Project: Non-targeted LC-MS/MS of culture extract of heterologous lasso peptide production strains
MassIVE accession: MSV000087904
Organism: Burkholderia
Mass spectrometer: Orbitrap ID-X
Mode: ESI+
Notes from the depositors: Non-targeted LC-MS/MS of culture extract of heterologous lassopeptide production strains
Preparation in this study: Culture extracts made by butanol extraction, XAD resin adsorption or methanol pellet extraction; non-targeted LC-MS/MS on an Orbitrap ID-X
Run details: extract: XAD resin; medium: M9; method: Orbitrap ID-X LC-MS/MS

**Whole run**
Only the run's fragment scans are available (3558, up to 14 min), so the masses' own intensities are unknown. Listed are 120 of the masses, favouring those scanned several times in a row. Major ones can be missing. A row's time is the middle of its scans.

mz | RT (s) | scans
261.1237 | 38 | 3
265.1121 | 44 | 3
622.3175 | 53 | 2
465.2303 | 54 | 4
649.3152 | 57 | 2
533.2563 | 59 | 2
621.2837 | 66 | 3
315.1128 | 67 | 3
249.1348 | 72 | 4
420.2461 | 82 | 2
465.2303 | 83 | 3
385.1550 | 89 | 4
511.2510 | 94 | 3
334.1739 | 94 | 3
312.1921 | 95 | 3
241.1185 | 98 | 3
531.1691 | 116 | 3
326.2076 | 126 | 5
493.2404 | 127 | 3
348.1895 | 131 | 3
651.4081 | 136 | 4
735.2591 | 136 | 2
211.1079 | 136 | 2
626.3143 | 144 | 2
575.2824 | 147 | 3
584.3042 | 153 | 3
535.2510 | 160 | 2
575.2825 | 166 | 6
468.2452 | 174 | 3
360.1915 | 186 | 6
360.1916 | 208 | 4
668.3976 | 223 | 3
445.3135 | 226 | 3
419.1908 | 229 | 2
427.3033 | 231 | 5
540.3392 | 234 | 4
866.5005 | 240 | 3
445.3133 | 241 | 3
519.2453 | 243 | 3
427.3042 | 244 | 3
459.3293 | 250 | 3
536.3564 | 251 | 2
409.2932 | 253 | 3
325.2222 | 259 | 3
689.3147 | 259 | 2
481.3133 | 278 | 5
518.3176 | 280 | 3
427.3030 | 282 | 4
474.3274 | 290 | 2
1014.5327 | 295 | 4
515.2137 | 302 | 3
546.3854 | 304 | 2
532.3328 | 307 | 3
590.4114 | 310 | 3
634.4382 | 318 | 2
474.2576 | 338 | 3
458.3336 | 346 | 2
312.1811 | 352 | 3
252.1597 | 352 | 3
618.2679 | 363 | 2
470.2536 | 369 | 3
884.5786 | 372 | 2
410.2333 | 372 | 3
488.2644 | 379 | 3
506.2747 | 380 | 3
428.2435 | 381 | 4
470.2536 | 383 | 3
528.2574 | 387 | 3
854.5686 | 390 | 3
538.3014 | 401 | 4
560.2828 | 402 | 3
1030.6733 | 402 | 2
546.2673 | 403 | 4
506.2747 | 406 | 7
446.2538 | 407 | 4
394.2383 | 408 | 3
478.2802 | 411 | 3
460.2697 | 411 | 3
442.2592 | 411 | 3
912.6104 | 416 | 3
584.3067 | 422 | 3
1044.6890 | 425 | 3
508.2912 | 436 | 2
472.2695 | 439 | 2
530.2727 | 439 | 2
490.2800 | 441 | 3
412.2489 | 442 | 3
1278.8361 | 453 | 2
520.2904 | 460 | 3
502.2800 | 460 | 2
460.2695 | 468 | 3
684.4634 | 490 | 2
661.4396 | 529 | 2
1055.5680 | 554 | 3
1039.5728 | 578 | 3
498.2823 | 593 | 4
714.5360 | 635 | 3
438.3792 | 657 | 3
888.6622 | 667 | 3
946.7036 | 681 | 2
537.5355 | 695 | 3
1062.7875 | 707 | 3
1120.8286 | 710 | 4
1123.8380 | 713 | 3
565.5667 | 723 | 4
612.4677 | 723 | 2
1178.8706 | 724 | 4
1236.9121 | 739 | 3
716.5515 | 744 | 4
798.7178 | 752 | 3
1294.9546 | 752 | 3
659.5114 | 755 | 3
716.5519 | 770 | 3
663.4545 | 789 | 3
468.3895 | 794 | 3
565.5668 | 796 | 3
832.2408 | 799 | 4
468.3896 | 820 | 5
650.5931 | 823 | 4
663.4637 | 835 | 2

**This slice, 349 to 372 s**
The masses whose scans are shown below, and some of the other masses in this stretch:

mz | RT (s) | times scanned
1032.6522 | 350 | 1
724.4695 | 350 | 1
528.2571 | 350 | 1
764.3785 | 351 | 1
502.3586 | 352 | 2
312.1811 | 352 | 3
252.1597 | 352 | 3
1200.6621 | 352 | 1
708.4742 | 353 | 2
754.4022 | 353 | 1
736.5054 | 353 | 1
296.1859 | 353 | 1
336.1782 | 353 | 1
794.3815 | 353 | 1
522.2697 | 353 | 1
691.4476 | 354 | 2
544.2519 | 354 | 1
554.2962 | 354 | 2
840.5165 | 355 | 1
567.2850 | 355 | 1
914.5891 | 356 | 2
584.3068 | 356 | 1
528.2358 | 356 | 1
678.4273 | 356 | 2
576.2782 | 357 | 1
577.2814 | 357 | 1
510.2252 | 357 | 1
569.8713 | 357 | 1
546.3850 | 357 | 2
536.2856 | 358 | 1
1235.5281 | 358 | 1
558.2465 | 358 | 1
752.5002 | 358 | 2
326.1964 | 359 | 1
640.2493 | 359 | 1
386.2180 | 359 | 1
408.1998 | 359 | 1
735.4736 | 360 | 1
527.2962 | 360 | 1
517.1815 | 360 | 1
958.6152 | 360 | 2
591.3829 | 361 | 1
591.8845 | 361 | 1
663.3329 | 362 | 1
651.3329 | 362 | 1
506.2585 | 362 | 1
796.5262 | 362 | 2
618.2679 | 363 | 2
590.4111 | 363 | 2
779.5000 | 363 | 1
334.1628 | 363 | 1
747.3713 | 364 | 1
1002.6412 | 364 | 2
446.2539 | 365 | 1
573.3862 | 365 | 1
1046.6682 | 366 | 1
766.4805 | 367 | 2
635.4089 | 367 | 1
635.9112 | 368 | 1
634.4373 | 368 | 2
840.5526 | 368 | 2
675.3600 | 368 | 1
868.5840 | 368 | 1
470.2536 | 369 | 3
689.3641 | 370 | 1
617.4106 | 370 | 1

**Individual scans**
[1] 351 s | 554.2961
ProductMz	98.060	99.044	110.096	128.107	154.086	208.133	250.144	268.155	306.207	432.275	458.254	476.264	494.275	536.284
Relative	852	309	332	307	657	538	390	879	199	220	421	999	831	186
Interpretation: Composition C28H44NO10+; not identified further.
Peak formulas, by exact mass:
98.060 = C5H8NO+
99.044 = C5H7O2+
110.096 = C7H12N+
128.107 = C7H14NO+
154.086 = C8H12NO2+
208.133 = C12H18NO2+
250.144 = C14H20NO3+
268.155 = C14H22NO4+
306.207 = C18H28NO3+
432.275 = C25H38NO5+
458.254 = C26H36NO6+
476.264 = C26H38NO7+ (C2H6O3 lost)
494.275 = C26H40NO8+ (C2H4O2 lost)
536.284 = C28H42NO9+ (H2O lost)

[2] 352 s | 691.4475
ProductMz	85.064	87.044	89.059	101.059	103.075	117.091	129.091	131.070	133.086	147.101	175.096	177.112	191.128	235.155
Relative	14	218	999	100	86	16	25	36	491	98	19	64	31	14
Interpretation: Best ion formula, uncertain: C32H67O15+.
Peak formulas, by exact mass:
87.044 = C4H7O2+
89.059 = C4H9O2+
101.059 = C5H9O2+
103.075 = C5H11O2+
147.101 = C7H15O3+
177.112 = C8H17O4+

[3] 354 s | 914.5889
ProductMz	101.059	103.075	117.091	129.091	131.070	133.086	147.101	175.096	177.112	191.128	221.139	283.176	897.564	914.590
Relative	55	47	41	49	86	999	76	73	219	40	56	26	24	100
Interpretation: Ion C41H88NO20+, likely [M+NH4]+ of C41H84O20; structure open.
Chance of each structure for C41H84O20 [M+NH4]+:
CCCOCCOCCOCCOCCOCCOCCOCCOCCOCCOCCOCCOCCOCCOCCOCCOCCOCCOCCOCCO, p=0.22
other, p=0.78
Peak formulas, by exact mass:
101.059 = C5H9O2+
103.075 = C5H11O2+
117.091 = C6H13O2+
129.091 = C7H13O2+
131.070 = C6H11O3+
147.101 = C7H15O3+
175.096 = C8H15O4+
177.112 = C8H17O4+
221.139 = C10H21O5+
914.590 = precursor

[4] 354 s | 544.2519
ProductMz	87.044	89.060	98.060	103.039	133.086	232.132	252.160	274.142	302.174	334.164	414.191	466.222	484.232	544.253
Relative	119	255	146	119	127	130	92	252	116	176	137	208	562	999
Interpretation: Best ion formula, uncertain: C27H39NNaO9+.
Peak formulas, by exact mass:
87.044 = C4H7O2+
89.060 = C4H9O2+
98.060 = C5H8NO+
103.039 = C4H7O3+
232.132 = C12H19NNaO2+
302.174 = C18H24NO3+
334.164 = C18H24NO5+
414.191 = C23H28NO6+
466.222 = C27H32NO6+
484.232 = C27H34NO7+
544.253 = precursor

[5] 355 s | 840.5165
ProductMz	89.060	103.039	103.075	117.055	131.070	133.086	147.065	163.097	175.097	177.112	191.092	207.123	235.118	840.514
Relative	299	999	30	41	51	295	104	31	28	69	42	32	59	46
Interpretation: Small ions: 147.065 C6H11O4+, 131.070 C6H11O3+, 103.039 C4H7O3+, 89.060 C4H9O2+. No formula scored well. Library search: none.

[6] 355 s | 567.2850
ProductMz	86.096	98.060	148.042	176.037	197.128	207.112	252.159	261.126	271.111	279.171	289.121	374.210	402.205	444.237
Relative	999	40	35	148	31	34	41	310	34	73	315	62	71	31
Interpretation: Formula candidates: C27H43N4O7S+ 0.56. If right, neutral C27H42N4O7S, [M+H]+. Assuming C27H43N4O7S+: peaks explained: 279.171 C15H23N2O3+, 252.159 C14H22NO3+, 176.037 C6H10NO3S+, 98.060 C5H8NO+, 86.096 C5H12N+. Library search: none.

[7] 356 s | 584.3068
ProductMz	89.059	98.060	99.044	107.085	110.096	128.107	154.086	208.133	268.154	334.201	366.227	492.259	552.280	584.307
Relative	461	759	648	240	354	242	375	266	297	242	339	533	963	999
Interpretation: Ion C29H46NO11+, likely [M+H]+ of C29H45NO11; structure open.
Peak formulas, by exact mass:
89.059 = C4H9O2+
98.060 = C5H8NO+
99.044 = C5H7O2+
107.085 = C8H11+
110.096 = C7H12N+
128.107 = C7H14NO+
154.086 = C8H12NO2+
208.133 = C12H18NO2+
268.154 = C14H22NO4+
334.201 = C19H28NO4+
366.227 = C20H32NO5+
492.259 = C26H38NO8+ (C3H8O3 lost)
552.280 = C28H42NO10+ (CH4O lost)
584.307 = precursor

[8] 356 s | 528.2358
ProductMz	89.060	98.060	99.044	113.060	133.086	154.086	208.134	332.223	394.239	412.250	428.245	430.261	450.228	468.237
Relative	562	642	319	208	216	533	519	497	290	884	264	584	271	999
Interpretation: Small ions: 154.086 C8H12NO2+, 113.060 C6H9O2+, 99.044 C5H7O2+, 98.060 C5H8NO+, 89.060 C4H9O2+. No formula scored well. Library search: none.

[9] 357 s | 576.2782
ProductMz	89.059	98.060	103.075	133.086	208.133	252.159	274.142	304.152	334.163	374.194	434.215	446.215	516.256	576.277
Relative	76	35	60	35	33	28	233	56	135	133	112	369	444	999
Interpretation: Ion C28H43NNaO10+, likely [M+Na]+ of C28H43NO10; structure open.
Peak formulas, by exact mass:
89.059 = C4H9O2+
98.060 = C5H8NO+
103.075 = C5H11O2+
208.133 = C12H18NO2+
252.159 = C14H22NO3+
274.142 = C14H21NNaO3+
304.152 = C15H23NNaO4+
334.163 = C16H25NNaO5+
374.194 = C19H29NNaO5+
434.215 = C21H33NNaO7+
446.215 = C22H33NNaO7+
516.256 = C26H39NNaO8+ (C2H4O2 lost)
576.277 = precursor

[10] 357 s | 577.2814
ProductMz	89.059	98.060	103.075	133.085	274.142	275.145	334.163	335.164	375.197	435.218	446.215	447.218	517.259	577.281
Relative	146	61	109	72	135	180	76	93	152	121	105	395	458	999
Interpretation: Composition C28H43NNaO10+; not identified further. The selected precursor is its M+1 isotope peak.

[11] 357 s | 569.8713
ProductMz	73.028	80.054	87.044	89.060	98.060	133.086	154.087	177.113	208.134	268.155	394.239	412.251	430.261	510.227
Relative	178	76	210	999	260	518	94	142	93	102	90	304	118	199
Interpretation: Small ions: 154.087 C8H12NO2+, 98.060 C5H8NO+, 89.060 C4H9O2+, 87.044 C4H7O2+, 73.028 C3H5O2+. No formula scored well. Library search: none.

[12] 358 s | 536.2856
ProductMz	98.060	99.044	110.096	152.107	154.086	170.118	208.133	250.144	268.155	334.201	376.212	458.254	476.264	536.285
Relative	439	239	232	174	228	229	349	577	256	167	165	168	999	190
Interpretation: Composition C28H42NO9+; not identified further.
Peak formulas, by exact mass:
98.060 = C5H8NO+
99.044 = C5H7O2+
110.096 = C7H12N+
152.107 = C9H14NO+
154.086 = C8H12NO2+
170.118 = C9H16NO2+
208.133 = C12H18NO2+
250.144 = C14H20NO3+
268.155 = C14H22NO4+
334.201 = C19H28NO4+
376.212 = C21H30NO5+
458.254 = C26H36NO6+ (C2H6O3 lost)
476.264 = C26H38NO7+ (C2H4O2 lost)
536.285 = precursor

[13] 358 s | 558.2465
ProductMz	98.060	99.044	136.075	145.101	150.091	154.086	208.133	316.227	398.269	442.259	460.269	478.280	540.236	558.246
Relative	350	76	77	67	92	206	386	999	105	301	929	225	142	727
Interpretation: Level 4: C26H41NO10P+.
Peak formulas, by exact mass:
98.060 = C5H8NO+
99.044 = C5H7O2+
136.075 = C8H10NO+
145.101 = C11H13+
150.091 = C9H12NO+
154.086 = C8H12NO2+
208.133 = C12H18NO2+
316.227 = C20H30NO2+
398.269 = C25H36NO3+
460.269 = C26H38NO6+ (H3PO4 lost)
478.280 = C26H40NO7+ (HPO3 lost)
540.236 = C26H39NO9P+ (H2O lost)
558.246 = precursor

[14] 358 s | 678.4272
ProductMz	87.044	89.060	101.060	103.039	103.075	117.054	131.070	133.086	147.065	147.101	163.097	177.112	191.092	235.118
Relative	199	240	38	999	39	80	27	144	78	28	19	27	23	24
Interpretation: Ion C30H64NO15+, likely [M+NH4]+ of C30H60O15; structure open. Class: Carboxylic acids and derivatives.
Chance of each structure for C30H60O15 [M+NH4]+:
CC(C)(C)OC(=O)COCCOCCOCCOCCOCCOCCOCCOCCOCCOCCOCCOCCO, p=0.16
COC(=O)COCCOCCOCCOCCOCCOCCOCCOCCOCCOCCOCCOCCOC(C)C, p=0.08
other, p=0.76
Peak formulas, by exact mass:
87.044 = C4H7O2+
89.060 = C4H9O2+
103.039 = C4H7O3+
117.054 = C5H9O3+
147.065 = C6H11O4+

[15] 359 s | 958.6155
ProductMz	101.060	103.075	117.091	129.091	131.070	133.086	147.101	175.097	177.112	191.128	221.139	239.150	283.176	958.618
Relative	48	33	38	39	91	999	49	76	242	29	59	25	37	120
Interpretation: Small ions: 131.070 C6H11O3+. No formula scored well. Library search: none.

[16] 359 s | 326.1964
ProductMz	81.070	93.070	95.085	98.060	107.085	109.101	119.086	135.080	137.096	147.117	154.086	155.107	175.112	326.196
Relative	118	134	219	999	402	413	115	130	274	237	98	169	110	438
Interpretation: Composition C17H28NO5+; not identified further.
Peak formulas, by exact mass:
81.070 = C6H9+
93.070 = C7H9+
95.085 = C7H11+
98.060 = C5H8NO+
107.085 = C8H11+
109.101 = C8H13+
119.086 = C9H11+
135.080 = C9H11O+
137.096 = C9H13O+
147.117 = C11H15+
154.086 = C8H12NO2+
155.107 = C9H15O2+
175.112 = C12H15O+
326.196 = precursor

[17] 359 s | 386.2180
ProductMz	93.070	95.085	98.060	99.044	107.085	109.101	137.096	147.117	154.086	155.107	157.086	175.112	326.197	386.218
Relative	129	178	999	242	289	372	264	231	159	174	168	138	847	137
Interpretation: Formula only (level 4): ion C19H32NO7+; adduct uncertain.
Peak formulas, by exact mass:
93.070 = C7H9+
95.085 = C7H11+
98.060 = C5H8NO+
99.044 = C5H7O2+
107.085 = C8H11+
109.101 = C8H13+
137.096 = C9H13O+
147.117 = C11H15+
154.086 = C8H12NO2+
155.107 = C9H15O2+
157.086 = C8H13O3+
175.112 = C12H15O+
326.197 = C17H28NO5+ (C2H4O2 lost)
386.218 = precursor

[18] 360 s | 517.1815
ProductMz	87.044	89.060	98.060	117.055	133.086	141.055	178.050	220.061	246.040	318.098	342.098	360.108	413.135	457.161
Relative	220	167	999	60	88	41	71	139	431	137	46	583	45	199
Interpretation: Small ions: 117.055 C5H9O3+, 98.060 C5H8NO+, 89.060 C4H9O2+, 87.044 C4H7O2+. Formula candidates: C25H29N2O10+ 0.12. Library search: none.

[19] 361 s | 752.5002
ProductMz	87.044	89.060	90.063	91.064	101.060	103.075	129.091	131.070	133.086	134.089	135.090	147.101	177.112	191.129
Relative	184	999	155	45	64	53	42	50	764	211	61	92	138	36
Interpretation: Ion C34H74NO16+, likely [M+NH4]+ of C34H70O16; structure open.
Peak formulas, by exact mass:
87.044 = C4H7O2+
89.060 = C4H9O2+
101.060 = C5H9O2+
103.075 = C5H11O2+
129.091 = C7H13O2+
131.070 = C6H11O3+
147.101 = C7H15O3+
177.112 = C8H17O4+

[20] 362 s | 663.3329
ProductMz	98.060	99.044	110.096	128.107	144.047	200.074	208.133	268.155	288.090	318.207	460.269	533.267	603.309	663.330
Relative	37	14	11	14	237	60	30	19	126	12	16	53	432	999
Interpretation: Best ion formula, uncertain: C29H48N6NaO10+. This ion alone may not settle the call.
Peak formulas, by exact mass:
98.060 = C5H8NO+
208.133 = C12H18NO2+
603.309 = C27H44N6NaO8+ (C2H4O2 lost)
663.330 = precursor

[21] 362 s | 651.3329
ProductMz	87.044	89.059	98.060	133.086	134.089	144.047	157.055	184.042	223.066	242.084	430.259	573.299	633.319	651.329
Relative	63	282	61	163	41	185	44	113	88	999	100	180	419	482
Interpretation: Small ions: 98.060 C5H8NO+, 89.059 C4H9O2+, 87.044 C4H7O2+. No formula scored well. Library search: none.

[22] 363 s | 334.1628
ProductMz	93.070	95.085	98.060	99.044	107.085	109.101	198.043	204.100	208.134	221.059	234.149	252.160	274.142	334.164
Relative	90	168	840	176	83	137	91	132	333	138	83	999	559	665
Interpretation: Ion C16H25NNaO5+, likely [M+Na]+ of C16H25NO5; structure open.
Peak formulas, by exact mass:
93.070 = C7H9+
95.085 = C7H11+
98.060 = C5H8NO+
99.044 = C5H7O2+
107.085 = C8H11+
109.101 = C8H13+
204.100 = C10H15NNaO2+
208.134 = C12H18NO2+
234.149 = C14H20NO2+
252.160 = C14H22NO3+ (C2H3NaO2 lost)
334.164 = precursor

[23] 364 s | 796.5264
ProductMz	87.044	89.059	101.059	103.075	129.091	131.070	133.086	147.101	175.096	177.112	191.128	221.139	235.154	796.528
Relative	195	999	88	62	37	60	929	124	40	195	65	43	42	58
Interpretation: Ion C36H78NO17+, likely [M+NH4]+ of C36H74O17; structure open.
Peak formulas, by exact mass:
87.044 = C4H7O2+
89.059 = C4H9O2+
101.059 = C5H9O2+
103.075 = C5H11O2+
131.070 = C6H11O3+
147.101 = C7H15O3+
175.096 = C8H15O4+
177.112 = C8H17O4+
191.128 = C9H19O4+
221.139 = C10H21O5+
235.154 = C11H23O5+
796.528 = precursor

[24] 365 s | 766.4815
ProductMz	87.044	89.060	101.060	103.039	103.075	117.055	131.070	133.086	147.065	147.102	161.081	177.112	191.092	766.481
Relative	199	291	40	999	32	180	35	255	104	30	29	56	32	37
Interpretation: [M+NH4]+ of C34H68O17; best candidate, uncertain: CC(C)(C)OC(=O)COCCOCCOCCOCCOCCOCCOCCOCCOCCOCCOCCOCCOCCOCCO.
Chance of each structure for C34H68O17 [M+NH4]+:
CC(C)(C)OC(=O)COCCOCCOCCOCCOCCOCCOCCOCCOCCOCCOCCOCCOCCOCCO, p=0.52
other, p=0.48
Peak formulas, by exact mass:
87.044 = C4H7O2+
89.060 = C4H9O2+
101.060 = C5H9O2+
103.039 = C4H7O3+
117.055 = C5H9O3+
147.065 = C6H11O4+
177.112 = C8H17O4+
766.481 = precursor

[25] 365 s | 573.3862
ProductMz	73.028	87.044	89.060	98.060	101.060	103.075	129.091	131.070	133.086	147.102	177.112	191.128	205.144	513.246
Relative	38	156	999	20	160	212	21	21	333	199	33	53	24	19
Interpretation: Composition C27H57O12+; not identified further.
Peak formulas, by exact mass:
87.044 = C4H7O2+
89.060 = C4H9O2+
101.060 = C5H9O2+
103.075 = C5H11O2+
147.102 = C7H15O3+
191.128 = C9H19O4+

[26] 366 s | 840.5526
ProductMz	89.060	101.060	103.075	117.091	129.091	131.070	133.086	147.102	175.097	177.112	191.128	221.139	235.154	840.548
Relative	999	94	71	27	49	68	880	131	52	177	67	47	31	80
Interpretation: Best ion formula, uncertain: C38H82NO18+.
Peak formulas, by exact mass:
89.060 = C4H9O2+
101.060 = C5H9O2+
103.075 = C5H11O2+
129.091 = C7H13O2+
131.070 = C6H11O3+
147.102 = C7H15O3+
175.097 = C8H15O4+
177.112 = C8H17O4+
191.128 = C9H19O4+
221.139 = C10H21O5+
840.548 = precursor

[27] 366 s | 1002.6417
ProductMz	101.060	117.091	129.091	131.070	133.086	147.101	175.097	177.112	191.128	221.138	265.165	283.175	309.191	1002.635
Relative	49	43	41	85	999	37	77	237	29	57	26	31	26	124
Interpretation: Small ions: 131.070 C6H11O3+. No formula scored well. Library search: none.

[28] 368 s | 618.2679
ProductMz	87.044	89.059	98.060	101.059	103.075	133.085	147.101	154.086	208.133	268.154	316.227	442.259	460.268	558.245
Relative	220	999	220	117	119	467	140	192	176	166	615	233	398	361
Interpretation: Ion C30H45KNO10+, likely [M+K]+ of C30H45NO10; structure open. This scan alone may not settle the call.
Chance of each structure for C30H45NO10 [M+K]+:
CC(=O)OCC1(O)CC(C=CC(C)=CCC2OC(C)C(NC(=O)C=CC(C)OC(C)=O)CC2C)OC(CC(=O)O)C1, p=0.20
other, p=0.80
Peak formulas, by exact mass:
87.044 = C4H7O2+
89.059 = C4H9O2+
98.060 = C5H8NO+
101.059 = C5H9O2+
103.075 = C5H11O2+
147.101 = C7H15O3+
154.086 = C8H12NO2+
208.133 = C12H18NO2+
268.154 = C14H22NO4+
316.227 = C20H30NO2+
442.259 = C26H36NO5+
460.268 = C26H38NO6+
558.245 = C28H41KNO8+ (C2H4O2 lost)

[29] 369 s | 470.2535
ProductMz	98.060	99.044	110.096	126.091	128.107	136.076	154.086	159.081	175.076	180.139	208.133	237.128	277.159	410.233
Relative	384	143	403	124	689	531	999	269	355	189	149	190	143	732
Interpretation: Composition C27H36NO6+; not identified further.
Peak formulas, by exact mass:
98.060 = C5H8NO+
99.044 = C5H7O2+
110.096 = C7H12N+
126.091 = C7H12NO+
128.107 = C7H14NO+
136.076 = C8H10NO+
154.086 = C8H12NO2+
159.081 = C11H11O+
175.076 = C11H11O2+
180.139 = C11H18NO+
208.133 = C12H18NO2+
237.128 = C17H17O+
277.159 = C20H21O+
410.233 = C25H32NO4+ (C2H4O2 lost)

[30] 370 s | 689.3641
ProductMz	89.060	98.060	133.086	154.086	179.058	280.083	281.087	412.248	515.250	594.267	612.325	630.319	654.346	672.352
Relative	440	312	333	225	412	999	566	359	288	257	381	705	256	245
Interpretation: Small ions: 154.086 C8H12NO2+, 98.060 C5H8NO+, 89.060 C4H9O2+. No formula scored well. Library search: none.

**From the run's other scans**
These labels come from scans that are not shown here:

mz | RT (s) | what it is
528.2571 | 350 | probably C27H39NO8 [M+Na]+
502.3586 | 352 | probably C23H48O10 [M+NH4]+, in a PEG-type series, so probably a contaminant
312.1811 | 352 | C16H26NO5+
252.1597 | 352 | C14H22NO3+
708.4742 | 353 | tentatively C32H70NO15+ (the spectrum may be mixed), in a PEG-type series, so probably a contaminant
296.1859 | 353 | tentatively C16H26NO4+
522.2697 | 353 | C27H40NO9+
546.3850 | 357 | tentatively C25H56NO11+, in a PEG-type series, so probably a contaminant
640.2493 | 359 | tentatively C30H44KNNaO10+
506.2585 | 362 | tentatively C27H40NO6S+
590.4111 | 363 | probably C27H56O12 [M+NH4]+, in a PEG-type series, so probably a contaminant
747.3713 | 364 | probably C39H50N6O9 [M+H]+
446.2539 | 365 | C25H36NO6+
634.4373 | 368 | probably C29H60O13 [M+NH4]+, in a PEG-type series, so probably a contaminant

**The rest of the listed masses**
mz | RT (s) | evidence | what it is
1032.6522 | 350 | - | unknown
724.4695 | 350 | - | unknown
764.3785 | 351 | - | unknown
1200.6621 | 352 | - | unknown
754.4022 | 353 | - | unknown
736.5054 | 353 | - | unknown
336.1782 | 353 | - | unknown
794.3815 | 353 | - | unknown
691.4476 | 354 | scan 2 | tentatively C32H67O15+, in a PEG-type series, so probably a contaminant
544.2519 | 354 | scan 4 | tentatively C27H39NNaO9+
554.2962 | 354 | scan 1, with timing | probably [M+H]+ of the molecule that gives 576.2782 (C28H43NO10)
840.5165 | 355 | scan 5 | unknown
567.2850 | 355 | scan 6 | unknown
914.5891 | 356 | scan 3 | probably C41H84O20 [M+NH4]+
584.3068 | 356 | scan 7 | probably C29H45NO11 [M+H]+
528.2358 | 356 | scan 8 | unknown
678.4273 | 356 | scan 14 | probably C30H60O15 [M+NH4]+
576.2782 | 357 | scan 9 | probably C28H43NO10 [M+Na]+
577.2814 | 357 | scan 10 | perhaps an isotope peak of C28H43NNaO10+
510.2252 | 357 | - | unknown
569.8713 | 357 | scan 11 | unknown
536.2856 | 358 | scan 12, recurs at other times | C28H42NO9+ (perhaps background, or a peak's tail)
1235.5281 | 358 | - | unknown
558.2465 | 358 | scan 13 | C26H41NO10P+
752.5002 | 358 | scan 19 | probably C34H70O16 [M+NH4]+, in a PEG-type series, so probably a contaminant
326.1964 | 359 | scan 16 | C17H28NO5+
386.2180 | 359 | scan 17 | C19H32NO7+
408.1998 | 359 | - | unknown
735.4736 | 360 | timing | probably [M+H]+ of the molecule that gives 752.5002 (C34H70O16), in a PEG-type series, so probably a contaminant
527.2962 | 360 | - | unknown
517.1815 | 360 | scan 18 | unknown
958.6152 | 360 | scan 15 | unknown
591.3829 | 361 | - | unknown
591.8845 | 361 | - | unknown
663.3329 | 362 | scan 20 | tentatively C29H48N6NaO10+
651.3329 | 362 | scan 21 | unknown
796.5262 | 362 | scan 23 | probably C36H74O17 [M+NH4]+, in a PEG-type series, so probably a contaminant
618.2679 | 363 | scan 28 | probably C30H45NO10 [M+K]+
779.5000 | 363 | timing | probably [M+H]+ of the molecule that gives 796.5262 (C36H74O17), in a PEG-type series, so probably a contaminant
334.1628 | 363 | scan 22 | probably C16H25NO5 [M+Na]+
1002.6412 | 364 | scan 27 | unknown
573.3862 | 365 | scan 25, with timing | probably [M+H]+ of the molecule that gives 590.4111 (C27H56O12), in a PEG-type series, so probably a contaminant
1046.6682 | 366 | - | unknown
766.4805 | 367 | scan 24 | tentatively CC(C)(C)OC(=O)COCCOCCOCCOCCOCCOCCOCCOCCOCCOCCOCCOCCOCCOCCO, C34H68O17 [M+NH4]+, usually a lab contaminant
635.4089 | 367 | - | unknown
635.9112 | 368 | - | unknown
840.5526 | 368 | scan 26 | tentatively C38H82NO18+, in a PEG-type series, so probably a contaminant
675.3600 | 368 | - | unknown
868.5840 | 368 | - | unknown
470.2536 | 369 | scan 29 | C27H36NO6+
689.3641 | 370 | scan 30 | unknown
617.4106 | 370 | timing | probably [M+H]+ of the molecule that gives 634.4373 (C29H60O13), in a PEG-type series, so probably a contaminant

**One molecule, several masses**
- At 357 s, 2 masses probably come from one molecule, C28H43NO10: 576.2782 [M+Na]+ and 554.2962 [M+H]+.
- At 358 s, 2 masses probably come from one molecule, C34H70O16, in a PEG-type series, so probably a contaminant: 752.5002 [M+NH4]+ and 735.4736 [M+H]+.
- At 362 s, 2 masses probably come from one molecule, C36H74O17, in a PEG-type series, so probably a contaminant: 796.5262 [M+NH4]+ and 779.5000 [M+H]+.
- At 363 s, 2 masses probably come from one molecule, C27H56O12, in a PEG-type series, so probably a contaminant: 590.4111 [M+NH4]+ and 573.3862 [M+H]+.
- At 368 s, 2 masses probably come from one molecule, C29H60O13, in a PEG-type series, so probably a contaminant: 634.4373 [M+NH4]+ and 617.4106 [M+H]+.